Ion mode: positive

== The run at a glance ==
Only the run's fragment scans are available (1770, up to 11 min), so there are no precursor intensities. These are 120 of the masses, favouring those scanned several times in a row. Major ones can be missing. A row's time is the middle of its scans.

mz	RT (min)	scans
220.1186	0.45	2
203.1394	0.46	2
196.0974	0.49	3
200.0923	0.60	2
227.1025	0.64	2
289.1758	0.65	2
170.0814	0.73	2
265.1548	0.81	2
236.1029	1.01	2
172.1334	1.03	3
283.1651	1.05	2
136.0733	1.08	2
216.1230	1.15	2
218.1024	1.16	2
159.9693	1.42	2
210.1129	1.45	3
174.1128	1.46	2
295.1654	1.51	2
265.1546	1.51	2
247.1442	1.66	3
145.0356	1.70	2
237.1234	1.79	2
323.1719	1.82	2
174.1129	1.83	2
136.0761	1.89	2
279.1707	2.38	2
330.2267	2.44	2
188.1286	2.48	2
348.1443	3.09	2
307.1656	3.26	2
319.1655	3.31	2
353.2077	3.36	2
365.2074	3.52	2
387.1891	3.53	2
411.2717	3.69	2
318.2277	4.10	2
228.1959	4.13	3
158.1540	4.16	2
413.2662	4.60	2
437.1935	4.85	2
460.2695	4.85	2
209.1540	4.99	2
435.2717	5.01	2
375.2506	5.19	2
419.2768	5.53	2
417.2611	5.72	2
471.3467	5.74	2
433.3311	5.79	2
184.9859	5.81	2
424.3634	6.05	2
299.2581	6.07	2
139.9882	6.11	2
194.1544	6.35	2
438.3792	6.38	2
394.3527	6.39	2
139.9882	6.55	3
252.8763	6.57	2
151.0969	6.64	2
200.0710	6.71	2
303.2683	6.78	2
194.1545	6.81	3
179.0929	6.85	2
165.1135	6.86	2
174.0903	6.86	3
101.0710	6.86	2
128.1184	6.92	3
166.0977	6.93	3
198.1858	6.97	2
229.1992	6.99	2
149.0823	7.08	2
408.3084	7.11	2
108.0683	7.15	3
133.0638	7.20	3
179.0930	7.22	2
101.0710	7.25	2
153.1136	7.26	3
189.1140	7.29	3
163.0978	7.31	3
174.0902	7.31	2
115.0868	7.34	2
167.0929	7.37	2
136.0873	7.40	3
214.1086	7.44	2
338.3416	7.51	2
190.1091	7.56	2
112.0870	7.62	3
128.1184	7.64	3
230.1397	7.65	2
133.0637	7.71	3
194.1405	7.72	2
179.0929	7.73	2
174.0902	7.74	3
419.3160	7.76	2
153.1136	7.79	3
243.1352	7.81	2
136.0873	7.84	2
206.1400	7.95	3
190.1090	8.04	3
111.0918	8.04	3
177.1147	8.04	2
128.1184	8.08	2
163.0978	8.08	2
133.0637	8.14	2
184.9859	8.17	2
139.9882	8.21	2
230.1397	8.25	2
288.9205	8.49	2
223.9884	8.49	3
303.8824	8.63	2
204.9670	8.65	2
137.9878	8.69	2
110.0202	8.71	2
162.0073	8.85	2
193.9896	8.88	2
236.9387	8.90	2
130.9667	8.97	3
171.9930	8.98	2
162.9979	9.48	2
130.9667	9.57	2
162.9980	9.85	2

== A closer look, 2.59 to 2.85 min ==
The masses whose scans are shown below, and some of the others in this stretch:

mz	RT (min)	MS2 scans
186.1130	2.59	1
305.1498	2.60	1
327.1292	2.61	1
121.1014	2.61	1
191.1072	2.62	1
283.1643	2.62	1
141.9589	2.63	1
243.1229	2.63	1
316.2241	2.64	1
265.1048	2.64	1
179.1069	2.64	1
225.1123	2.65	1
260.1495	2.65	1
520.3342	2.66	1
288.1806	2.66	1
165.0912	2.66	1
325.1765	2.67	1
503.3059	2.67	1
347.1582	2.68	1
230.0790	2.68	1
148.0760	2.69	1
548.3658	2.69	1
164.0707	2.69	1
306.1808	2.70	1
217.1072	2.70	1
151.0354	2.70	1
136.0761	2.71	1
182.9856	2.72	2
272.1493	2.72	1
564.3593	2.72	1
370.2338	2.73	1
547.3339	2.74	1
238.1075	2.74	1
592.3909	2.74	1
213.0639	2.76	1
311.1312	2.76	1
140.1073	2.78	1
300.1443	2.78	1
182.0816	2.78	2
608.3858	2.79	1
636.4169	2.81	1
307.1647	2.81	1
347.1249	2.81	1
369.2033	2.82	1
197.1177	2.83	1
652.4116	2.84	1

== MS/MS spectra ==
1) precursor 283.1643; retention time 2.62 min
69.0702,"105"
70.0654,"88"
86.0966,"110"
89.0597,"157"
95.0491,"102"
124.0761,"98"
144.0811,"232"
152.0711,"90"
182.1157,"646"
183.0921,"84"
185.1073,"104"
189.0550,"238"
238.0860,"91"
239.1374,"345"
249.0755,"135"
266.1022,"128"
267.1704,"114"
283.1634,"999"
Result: Low-mass fragments fit 152.0711 C8H10NO2+, 124.0761 C7H10NO+, 95.0491 C6H7O+, 89.0597 C4H9O2+, 86.0966 C5H12N+, 70.0654 C4H8N+, 69.0702 C5H9+. Often a marker: 89.0597 (polyethylene glycol unit), 86.0966 (leucine or isoleucine immonium); isomers are possible. No confident formula. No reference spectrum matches.

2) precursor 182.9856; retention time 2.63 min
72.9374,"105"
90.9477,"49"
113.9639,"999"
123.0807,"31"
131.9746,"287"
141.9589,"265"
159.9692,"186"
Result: Reads as inorganic or metal-containing ion.

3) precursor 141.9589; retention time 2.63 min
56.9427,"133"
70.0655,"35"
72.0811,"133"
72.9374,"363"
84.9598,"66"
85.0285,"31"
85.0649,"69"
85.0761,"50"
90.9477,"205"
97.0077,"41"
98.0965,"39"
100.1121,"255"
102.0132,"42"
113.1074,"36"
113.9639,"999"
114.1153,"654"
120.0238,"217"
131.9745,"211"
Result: Reads as inorganic or metal-containing ion.

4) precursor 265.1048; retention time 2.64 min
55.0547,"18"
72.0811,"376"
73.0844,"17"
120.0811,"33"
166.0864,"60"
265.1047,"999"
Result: Ion formula C12H18NaO5+; adduct and structure open. This ion alone may not settle the call.

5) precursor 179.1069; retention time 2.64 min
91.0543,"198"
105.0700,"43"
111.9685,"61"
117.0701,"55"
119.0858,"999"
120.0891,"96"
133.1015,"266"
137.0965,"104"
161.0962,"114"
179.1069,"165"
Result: C11H15O2+; most likely C11H14O2 as [M+H]+. No structure assigned.
Peaks:
m/z 91.0543 C7H7+ (C4H8O2 lost)
m/z 105.0700 C8H9+ (C3H6O2 lost)
m/z 117.0701 C9H9+ (C2H6O2 lost)
m/z 119.0858 C9H11+ (C2H4O2 lost)
m/z 133.1015 C10H13+ (CH2O2 lost)
m/z 137.0965 C9H13O+ (C2H2O lost)
m/z 161.0962 C11H13O+ (H2O lost)
m/z 179.1069 C11H15O2+ (precursor)

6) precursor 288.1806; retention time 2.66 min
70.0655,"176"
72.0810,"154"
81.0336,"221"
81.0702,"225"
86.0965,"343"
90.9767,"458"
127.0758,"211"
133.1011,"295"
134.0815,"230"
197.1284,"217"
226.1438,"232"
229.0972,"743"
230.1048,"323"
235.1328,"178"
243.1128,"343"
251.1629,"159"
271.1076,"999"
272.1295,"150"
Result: Best ion formula, uncertain: C14H26NO5+.

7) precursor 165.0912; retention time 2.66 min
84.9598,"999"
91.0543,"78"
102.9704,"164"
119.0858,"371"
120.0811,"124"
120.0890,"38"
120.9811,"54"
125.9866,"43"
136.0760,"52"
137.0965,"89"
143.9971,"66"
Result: Mass differences fit CH2O2 to 119.0858. Low-mass fragments fit 137.0965 C9H13O+, 136.0760 C8H10NO+, 120.0811 C8H10N+, 119.0858 C9H11+, 91.0543 C7H7+. No confident formula. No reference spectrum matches.

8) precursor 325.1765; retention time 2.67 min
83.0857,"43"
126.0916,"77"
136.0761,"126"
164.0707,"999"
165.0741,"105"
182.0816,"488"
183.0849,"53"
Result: Best ion formula, uncertain: C16H25N2O5+. A better scan would help confirm this.
Peaks:
m/z 83.0857 C6H11+
m/z 126.0916 C7H12NO+
m/z 136.0761 C8H10NO+
m/z 164.0707 C9H10NO2+
m/z 182.0816 C9H12NO3+

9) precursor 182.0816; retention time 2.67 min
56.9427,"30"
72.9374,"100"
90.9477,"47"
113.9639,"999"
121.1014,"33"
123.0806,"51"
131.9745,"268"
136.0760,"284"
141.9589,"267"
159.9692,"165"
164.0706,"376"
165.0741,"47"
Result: Best ion formula, uncertain: C9H12NO3+. Some main peaks are unassigned, so the spectrum may be mixed.

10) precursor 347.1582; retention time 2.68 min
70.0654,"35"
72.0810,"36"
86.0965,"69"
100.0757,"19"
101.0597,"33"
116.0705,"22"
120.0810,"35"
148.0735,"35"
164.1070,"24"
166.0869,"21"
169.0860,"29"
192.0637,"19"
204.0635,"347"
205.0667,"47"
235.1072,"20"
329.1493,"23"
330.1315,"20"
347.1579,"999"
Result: Best ion formula, uncertain: C16H24N2NaO5+. This ion alone may not settle the call.
Peaks:
m/z 70.0654 C4H8N+
m/z 72.0810 C4H10N+
m/z 86.0965 C5H12N+
m/z 100.0757 C5H10NO+
m/z 101.0597 C5H9O2+
m/z 116.0705 C5H10NO2+
m/z 120.0810 C8H10N+
m/z 148.0735 C7H11NNaO+
m/z 164.1070 C10H14NO+
m/z 166.0869 C9H12NO2+
m/z 169.0860 C9H13O3+
m/z 192.0637 C8H11NNaO3+
m/z 204.0635 C9H11NNaO3+
m/z 235.1072 C12H15N2O3+
m/z 330.1315 C16H21NNaO5+ (NH3 lost)
m/z 347.1579 C16H24N2NaO5+ (precursor)

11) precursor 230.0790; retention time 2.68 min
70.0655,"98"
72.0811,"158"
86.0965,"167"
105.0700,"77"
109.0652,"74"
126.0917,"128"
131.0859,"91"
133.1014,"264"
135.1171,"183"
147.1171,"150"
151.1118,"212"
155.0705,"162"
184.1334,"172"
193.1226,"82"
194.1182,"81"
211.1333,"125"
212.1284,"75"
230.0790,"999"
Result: C11H13NNaO3+; most likely C11H13NO3 as [M+Na]+. No structure assigned. This ion alone may not settle the call.
Peaks:
m/z 70.0655 C4H8N+
m/z 72.0811 C4H10N+
m/z 105.0700 C8H9+
m/z 109.0652 C7H9O+
m/z 126.0917 C7H12NO+
m/z 131.0859 C10H11+ (CH2NNaO3 lost)
m/z 133.1014 C10H13+ (CNNaO3 lost)
m/z 155.0705 C8H11O3+ (C3H2NNa lost)
m/z 230.0790 C11H13NNaO3+ (precursor)

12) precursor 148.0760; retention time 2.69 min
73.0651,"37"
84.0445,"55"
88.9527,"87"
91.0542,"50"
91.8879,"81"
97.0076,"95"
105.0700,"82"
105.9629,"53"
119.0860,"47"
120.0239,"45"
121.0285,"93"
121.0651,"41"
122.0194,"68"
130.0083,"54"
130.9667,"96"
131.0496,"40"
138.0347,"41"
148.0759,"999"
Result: Ion formula C9H10NO+; adduct and structure open. A better scan would help confirm this.

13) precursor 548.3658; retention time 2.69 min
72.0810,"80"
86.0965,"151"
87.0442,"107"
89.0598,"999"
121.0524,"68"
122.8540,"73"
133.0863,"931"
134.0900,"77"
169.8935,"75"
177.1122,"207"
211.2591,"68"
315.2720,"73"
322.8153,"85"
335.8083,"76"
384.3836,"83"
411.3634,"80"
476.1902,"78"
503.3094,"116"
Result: Best ion formula, uncertain: C24H54NO12+.
Peaks:
m/z 72.0810 C4H10N+
m/z 86.0965 C5H12N+
m/z 87.0442 C4H7O2+
m/z 89.0598 C4H9O2+
m/z 133.0863 C6H13O3+
m/z 177.1122 C8H17O4+

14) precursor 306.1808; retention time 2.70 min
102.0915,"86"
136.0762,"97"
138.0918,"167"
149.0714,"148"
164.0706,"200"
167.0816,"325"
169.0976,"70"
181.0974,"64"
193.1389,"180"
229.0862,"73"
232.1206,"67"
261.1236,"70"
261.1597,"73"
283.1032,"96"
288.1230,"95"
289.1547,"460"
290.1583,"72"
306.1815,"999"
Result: Best ion formula, uncertain: C16H24N3O3+. A better scan would help confirm this.
Peaks:
m/z 102.0915 C5H12NO+
m/z 136.0762 C8H10NO+
m/z 138.0918 C8H12NO+
m/z 149.0714 C8H9N2O+
m/z 164.0706 C9H10NO2+
m/z 167.0816 C8H11N2O2+
m/z 169.0976 C8H13N2O2+
m/z 181.0974 C9H13N2O2+
m/z 232.1206 C13H16N2O2+•
m/z 261.1236 C14H17N2O3+ (C2H7N lost)
m/z 261.1597 C15H21N2O2+ (CH3NO lost)
m/z 289.1547 C16H21N2O3+ (NH3 lost)
m/z 306.1815 C16H24N3O3+ (precursor)

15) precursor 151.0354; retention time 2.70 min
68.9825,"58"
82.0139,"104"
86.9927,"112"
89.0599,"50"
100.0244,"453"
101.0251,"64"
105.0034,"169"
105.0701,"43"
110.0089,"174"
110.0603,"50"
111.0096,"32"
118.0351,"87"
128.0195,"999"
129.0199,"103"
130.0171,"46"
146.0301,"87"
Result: Likely magnesium adduct ion: MgC5H7N2O2+.

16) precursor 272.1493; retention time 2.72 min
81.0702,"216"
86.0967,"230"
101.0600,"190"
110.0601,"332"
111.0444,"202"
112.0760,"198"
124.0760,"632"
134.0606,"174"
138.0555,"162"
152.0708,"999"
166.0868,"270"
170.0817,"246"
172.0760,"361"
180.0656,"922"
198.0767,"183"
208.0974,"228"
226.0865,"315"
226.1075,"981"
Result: C13H22NO5+; most likely C13H21NO5 as [M+H]+. No structure assigned.
Peaks:
m/z 81.0702 C6H9+
m/z 86.0967 C5H12N+
m/z 101.0600 C5H9O2+
m/z 110.0601 C6H8NO+
m/z 111.0444 C6H7O2+
m/z 112.0760 C6H10NO+
m/z 124.0760 C7H10NO+
m/z 134.0606 C8H8NO+
m/z 138.0555 C7H8NO2+
m/z 152.0708 C8H10NO2+
m/z 166.0868 C9H12NO2+
m/z 170.0817 C8H12NO3+
m/z 172.0760 C11H10NO+
m/z 198.0767 C9H12NO4+ (C4H10O lost)
m/z 208.0974 C11H14NO3+
m/z 226.1075 C11H16NO4+ (C2H6O lost)

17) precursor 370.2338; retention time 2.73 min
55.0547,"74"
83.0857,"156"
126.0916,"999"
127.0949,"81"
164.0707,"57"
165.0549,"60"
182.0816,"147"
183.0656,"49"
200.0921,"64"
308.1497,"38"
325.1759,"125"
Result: Best ion formula, uncertain: C18H32N3O5+. This ion alone may not settle the call.
Peaks:
m/z 55.0547 C4H7+
m/z 83.0857 C6H11+
m/z 126.0916 C7H12NO+
m/z 164.0707 C9H10NO2+
m/z 165.0549 C9H9O3+
m/z 182.0816 C9H12NO3+
m/z 183.0656 C9H11O4+
m/z 200.0921 C9H14NO4+
m/z 325.1759 C16H25N2O5+ (C2H7N lost)

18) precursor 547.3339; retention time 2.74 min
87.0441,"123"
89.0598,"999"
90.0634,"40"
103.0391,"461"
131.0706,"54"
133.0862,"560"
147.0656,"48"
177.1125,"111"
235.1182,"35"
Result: [M+H]+ of C24H50O13, probably dodecaethylene glycol, OCCOCCOCCOCCOCCOCCOCCOCCOCCOCCOCCOCCO.
Peaks:
m/z 87.0441 C4H7O2+
m/z 89.0598 C4H9O2+ (*CCOCCO)
m/z 103.0391 C4H7O3+
m/z 131.0706 C6H11O3+
m/z 133.0862 C6H13O3+ (*CCOCCOCCO)
m/z 147.0656 C6H11O4+
m/z 177.1125 C8H17O4+ (*CCOCCOCCOCCO)
Candidates for C24H50O13 [M+H]+, with the chance of each:
dodecaethylene glycol, OCCOCCOCCOCCOCCOCCOCCOCCOCCOCCOCCOCCO, p=0.81
none of these, p=0.19

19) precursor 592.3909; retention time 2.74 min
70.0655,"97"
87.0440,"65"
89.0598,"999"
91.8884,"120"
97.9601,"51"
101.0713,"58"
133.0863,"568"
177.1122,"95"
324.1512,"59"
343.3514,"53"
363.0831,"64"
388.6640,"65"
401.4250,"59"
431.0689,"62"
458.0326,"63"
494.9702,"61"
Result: C26H58NO13+; most likely C26H54O13 as [M+NH4]+. No structure assigned.
Peaks:
m/z 87.0440 C4H7O2+
m/z 89.0598 C4H9O2+
m/z 133.0863 C6H13O3+
m/z 177.1122 C8H17O4+
Candidates for C26H54O13 [M+NH4]+, with the chance of each:
CCOCCOCCOCCOCCOCCOCCOCCOCCOCCOCCOCCOCCO, p=0.16
OCCOCCOCCOCCOCCOCCCCOCCOCCOCCOCCOCCOCCO, p=0.09
none of these, p=0.75

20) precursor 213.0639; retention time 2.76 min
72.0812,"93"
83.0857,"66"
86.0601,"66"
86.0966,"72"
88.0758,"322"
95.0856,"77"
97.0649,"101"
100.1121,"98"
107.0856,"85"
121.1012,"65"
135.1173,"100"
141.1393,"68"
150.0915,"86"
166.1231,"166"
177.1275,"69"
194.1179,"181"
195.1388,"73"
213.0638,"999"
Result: Low-mass fragments fit 97.0649 C6H9O+, 88.0758 C4H10NO+, 86.0601 C4H8NO+, 72.0812 C4H10N+. No confident formula. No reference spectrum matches.

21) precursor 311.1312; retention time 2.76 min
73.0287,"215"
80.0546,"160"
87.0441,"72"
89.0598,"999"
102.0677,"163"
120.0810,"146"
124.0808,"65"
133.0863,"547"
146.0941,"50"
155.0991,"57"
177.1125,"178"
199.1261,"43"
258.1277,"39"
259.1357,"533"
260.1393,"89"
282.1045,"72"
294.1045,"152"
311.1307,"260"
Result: Ion formula C19H20ClN2+; adduct and structure open. Some main peaks are unassigned, so the spectrum may be mixed.

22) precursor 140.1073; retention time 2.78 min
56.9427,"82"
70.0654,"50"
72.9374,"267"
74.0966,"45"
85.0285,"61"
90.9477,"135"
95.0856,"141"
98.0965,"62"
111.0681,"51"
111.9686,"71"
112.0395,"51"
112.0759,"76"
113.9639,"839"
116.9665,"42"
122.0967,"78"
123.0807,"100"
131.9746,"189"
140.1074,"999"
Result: Best ion formula, uncertain: C8H14NO+. Some main peaks are unassigned, so the spectrum may be mixed.

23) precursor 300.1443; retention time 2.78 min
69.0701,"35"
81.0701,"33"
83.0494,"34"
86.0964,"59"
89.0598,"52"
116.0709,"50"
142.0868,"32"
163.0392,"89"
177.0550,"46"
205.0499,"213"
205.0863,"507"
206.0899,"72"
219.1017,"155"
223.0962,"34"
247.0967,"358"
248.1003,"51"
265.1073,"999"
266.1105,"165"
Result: C14H22NO6+; most likely C14H18O6 as [M+NH4]+. No structure assigned.
Peaks:
m/z 89.0598 C4H9O2+
m/z 163.0392 C9H7O3+
m/z 205.0499 C11H9O4+
m/z 205.0863 C12H13O3+
m/z 219.1017 C13H15O3+
m/z 247.0967 C14H15O4+ (2 H2O + NH3 lost)
m/z 265.1073 C14H17O5+ (H2O + NH3 lost)

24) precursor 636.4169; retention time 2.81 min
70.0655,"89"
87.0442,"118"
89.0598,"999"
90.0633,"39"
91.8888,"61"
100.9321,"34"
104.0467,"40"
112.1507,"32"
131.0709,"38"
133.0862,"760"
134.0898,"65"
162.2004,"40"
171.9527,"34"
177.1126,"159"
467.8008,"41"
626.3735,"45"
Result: C28H62NO14+; most likely C28H58O14 as [M+NH4]+. No structure assigned.
Peaks:
m/z 87.0442 C4H7O2+
m/z 89.0598 C4H9O2+
m/z 133.0862 C6H13O3+
m/z 177.1126 C8H17O4+
Candidates for C28H58O14 [M+NH4]+, with the chance of each:
CCOCCOCCOCCOCCOCCOCCOCCOCCOCCOCCOCCOCCOCCO, p=0.19
OCCOCCOCCOCCOCCOCCOCCCCOCCOCCOCCOCCOCCOCCO (in silico), p=0.13
none of these, p=0.68

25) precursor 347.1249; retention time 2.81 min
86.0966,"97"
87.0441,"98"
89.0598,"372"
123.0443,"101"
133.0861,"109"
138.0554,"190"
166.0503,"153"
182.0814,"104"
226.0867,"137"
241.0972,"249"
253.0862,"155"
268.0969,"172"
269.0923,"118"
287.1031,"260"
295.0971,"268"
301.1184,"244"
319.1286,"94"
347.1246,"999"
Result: Best ion formula, uncertain: C17H19N2O6+. A better scan would help confirm this.
Peaks:
m/z 86.0966 C5H12N+
m/z 87.0441 C4H7O2+
m/z 89.0598 C4H9O2+
m/z 123.0443 C7H7O2+
m/z 133.0861 C6H13O3+
m/z 138.0554 C7H8NO2+
m/z 166.0503 C8H8NO3+
m/z 182.0814 C9H12NO3+
m/z 226.0867 C14H12NO2+
m/z 241.0972 C14H13N2O2+
m/z 253.0862 C16H13O3+ (CH6N2O3 lost)
m/z 268.0969 C16H14NO3+ (CH5NO3 lost)
m/z 269.0923 C15H13N2O3+ (C2H6O3 lost)
m/z 287.1031 C15H15N2O4+ (C2H4O2 lost)
m/z 301.1184 C16H17N2O4+ (CH2O2 lost)
m/z 319.1286 C16H19N2O5+ (CO lost)
m/z 347.1246 C17H19N2O6+ (precursor)

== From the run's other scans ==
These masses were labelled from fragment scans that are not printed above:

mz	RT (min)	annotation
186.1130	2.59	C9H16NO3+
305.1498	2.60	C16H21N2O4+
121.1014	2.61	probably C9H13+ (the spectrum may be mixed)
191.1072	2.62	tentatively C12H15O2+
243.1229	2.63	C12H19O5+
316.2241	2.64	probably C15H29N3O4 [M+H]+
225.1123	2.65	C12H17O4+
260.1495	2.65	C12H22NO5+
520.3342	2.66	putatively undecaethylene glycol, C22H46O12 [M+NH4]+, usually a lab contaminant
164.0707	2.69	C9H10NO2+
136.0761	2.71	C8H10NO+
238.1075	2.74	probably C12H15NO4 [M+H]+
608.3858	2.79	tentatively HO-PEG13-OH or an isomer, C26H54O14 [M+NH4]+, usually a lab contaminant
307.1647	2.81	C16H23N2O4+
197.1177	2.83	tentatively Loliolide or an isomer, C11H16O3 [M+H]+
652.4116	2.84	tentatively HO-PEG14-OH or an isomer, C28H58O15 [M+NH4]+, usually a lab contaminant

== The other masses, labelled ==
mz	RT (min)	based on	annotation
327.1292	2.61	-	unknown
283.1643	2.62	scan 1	unknown
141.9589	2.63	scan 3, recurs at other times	probably an inorganic or metal-containing ion (perhaps background, or a peak's tail)
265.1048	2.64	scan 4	probably C12H18NaO5+
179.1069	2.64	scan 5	probably C11H14O2 [M+H]+
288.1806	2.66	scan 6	tentatively C14H26NO5+
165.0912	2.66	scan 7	unknown
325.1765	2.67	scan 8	tentatively C16H25N2O5+
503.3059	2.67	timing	probably [M+H]+ of the molecule that gives 520.3342 (putatively undecaethylene glycol), usually a lab contaminant
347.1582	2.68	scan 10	tentatively C16H24N2NaO5+
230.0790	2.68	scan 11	probably C11H13NO3 [M+Na]+
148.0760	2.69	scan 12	probably C9H10NO+
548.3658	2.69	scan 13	tentatively C24H54NO12+
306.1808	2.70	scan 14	tentatively C16H24N3O3+
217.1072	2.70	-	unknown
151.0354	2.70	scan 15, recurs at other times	probably a magnesium adduct ion (perhaps background, or a peak's tail)
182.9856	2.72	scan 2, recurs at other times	probably an inorganic or metal-containing ion (perhaps background, or a peak's tail)
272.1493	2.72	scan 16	probably C13H21NO5 [M+H]+
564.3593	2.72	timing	probably [M+NH4]+ of the molecule that gives 547.3339 (likely dodecaethylene glycol), usually a lab contaminant
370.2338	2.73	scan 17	tentatively C18H32N3O5+
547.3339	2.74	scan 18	likely dodecaethylene glycol, C24H50O13 [M+H]+, usually a lab contaminant
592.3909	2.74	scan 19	probably C26H54O13 [M+NH4]+
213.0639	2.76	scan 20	unknown
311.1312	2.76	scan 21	probably C19H20ClN2+ (the spectrum may be mixed)
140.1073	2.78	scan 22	tentatively C8H14NO+ (the spectrum may be mixed)
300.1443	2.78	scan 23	probably C14H18O6 [M+NH4]+
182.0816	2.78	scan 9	tentatively C9H12NO3+ (the spectrum may be mixed)
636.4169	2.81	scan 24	probably C28H58O14 [M+NH4]+
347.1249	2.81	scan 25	tentatively C17H19N2O6+
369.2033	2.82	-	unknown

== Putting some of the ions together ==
- At 2.66 min, 2 masses probably come from one molecule, putatively undecaethylene glycol (C22H46O12), usually a lab contaminant: 520.3342 [M+NH4]+ and 503.3059 [M+H]+.
- At 2.74 min, 2 masses probably come from one molecule, likely dodecaethylene glycol (C24H50O13), usually a lab contaminant: 547.3339 [M+H]+ and 564.3593 [M+NH4]+.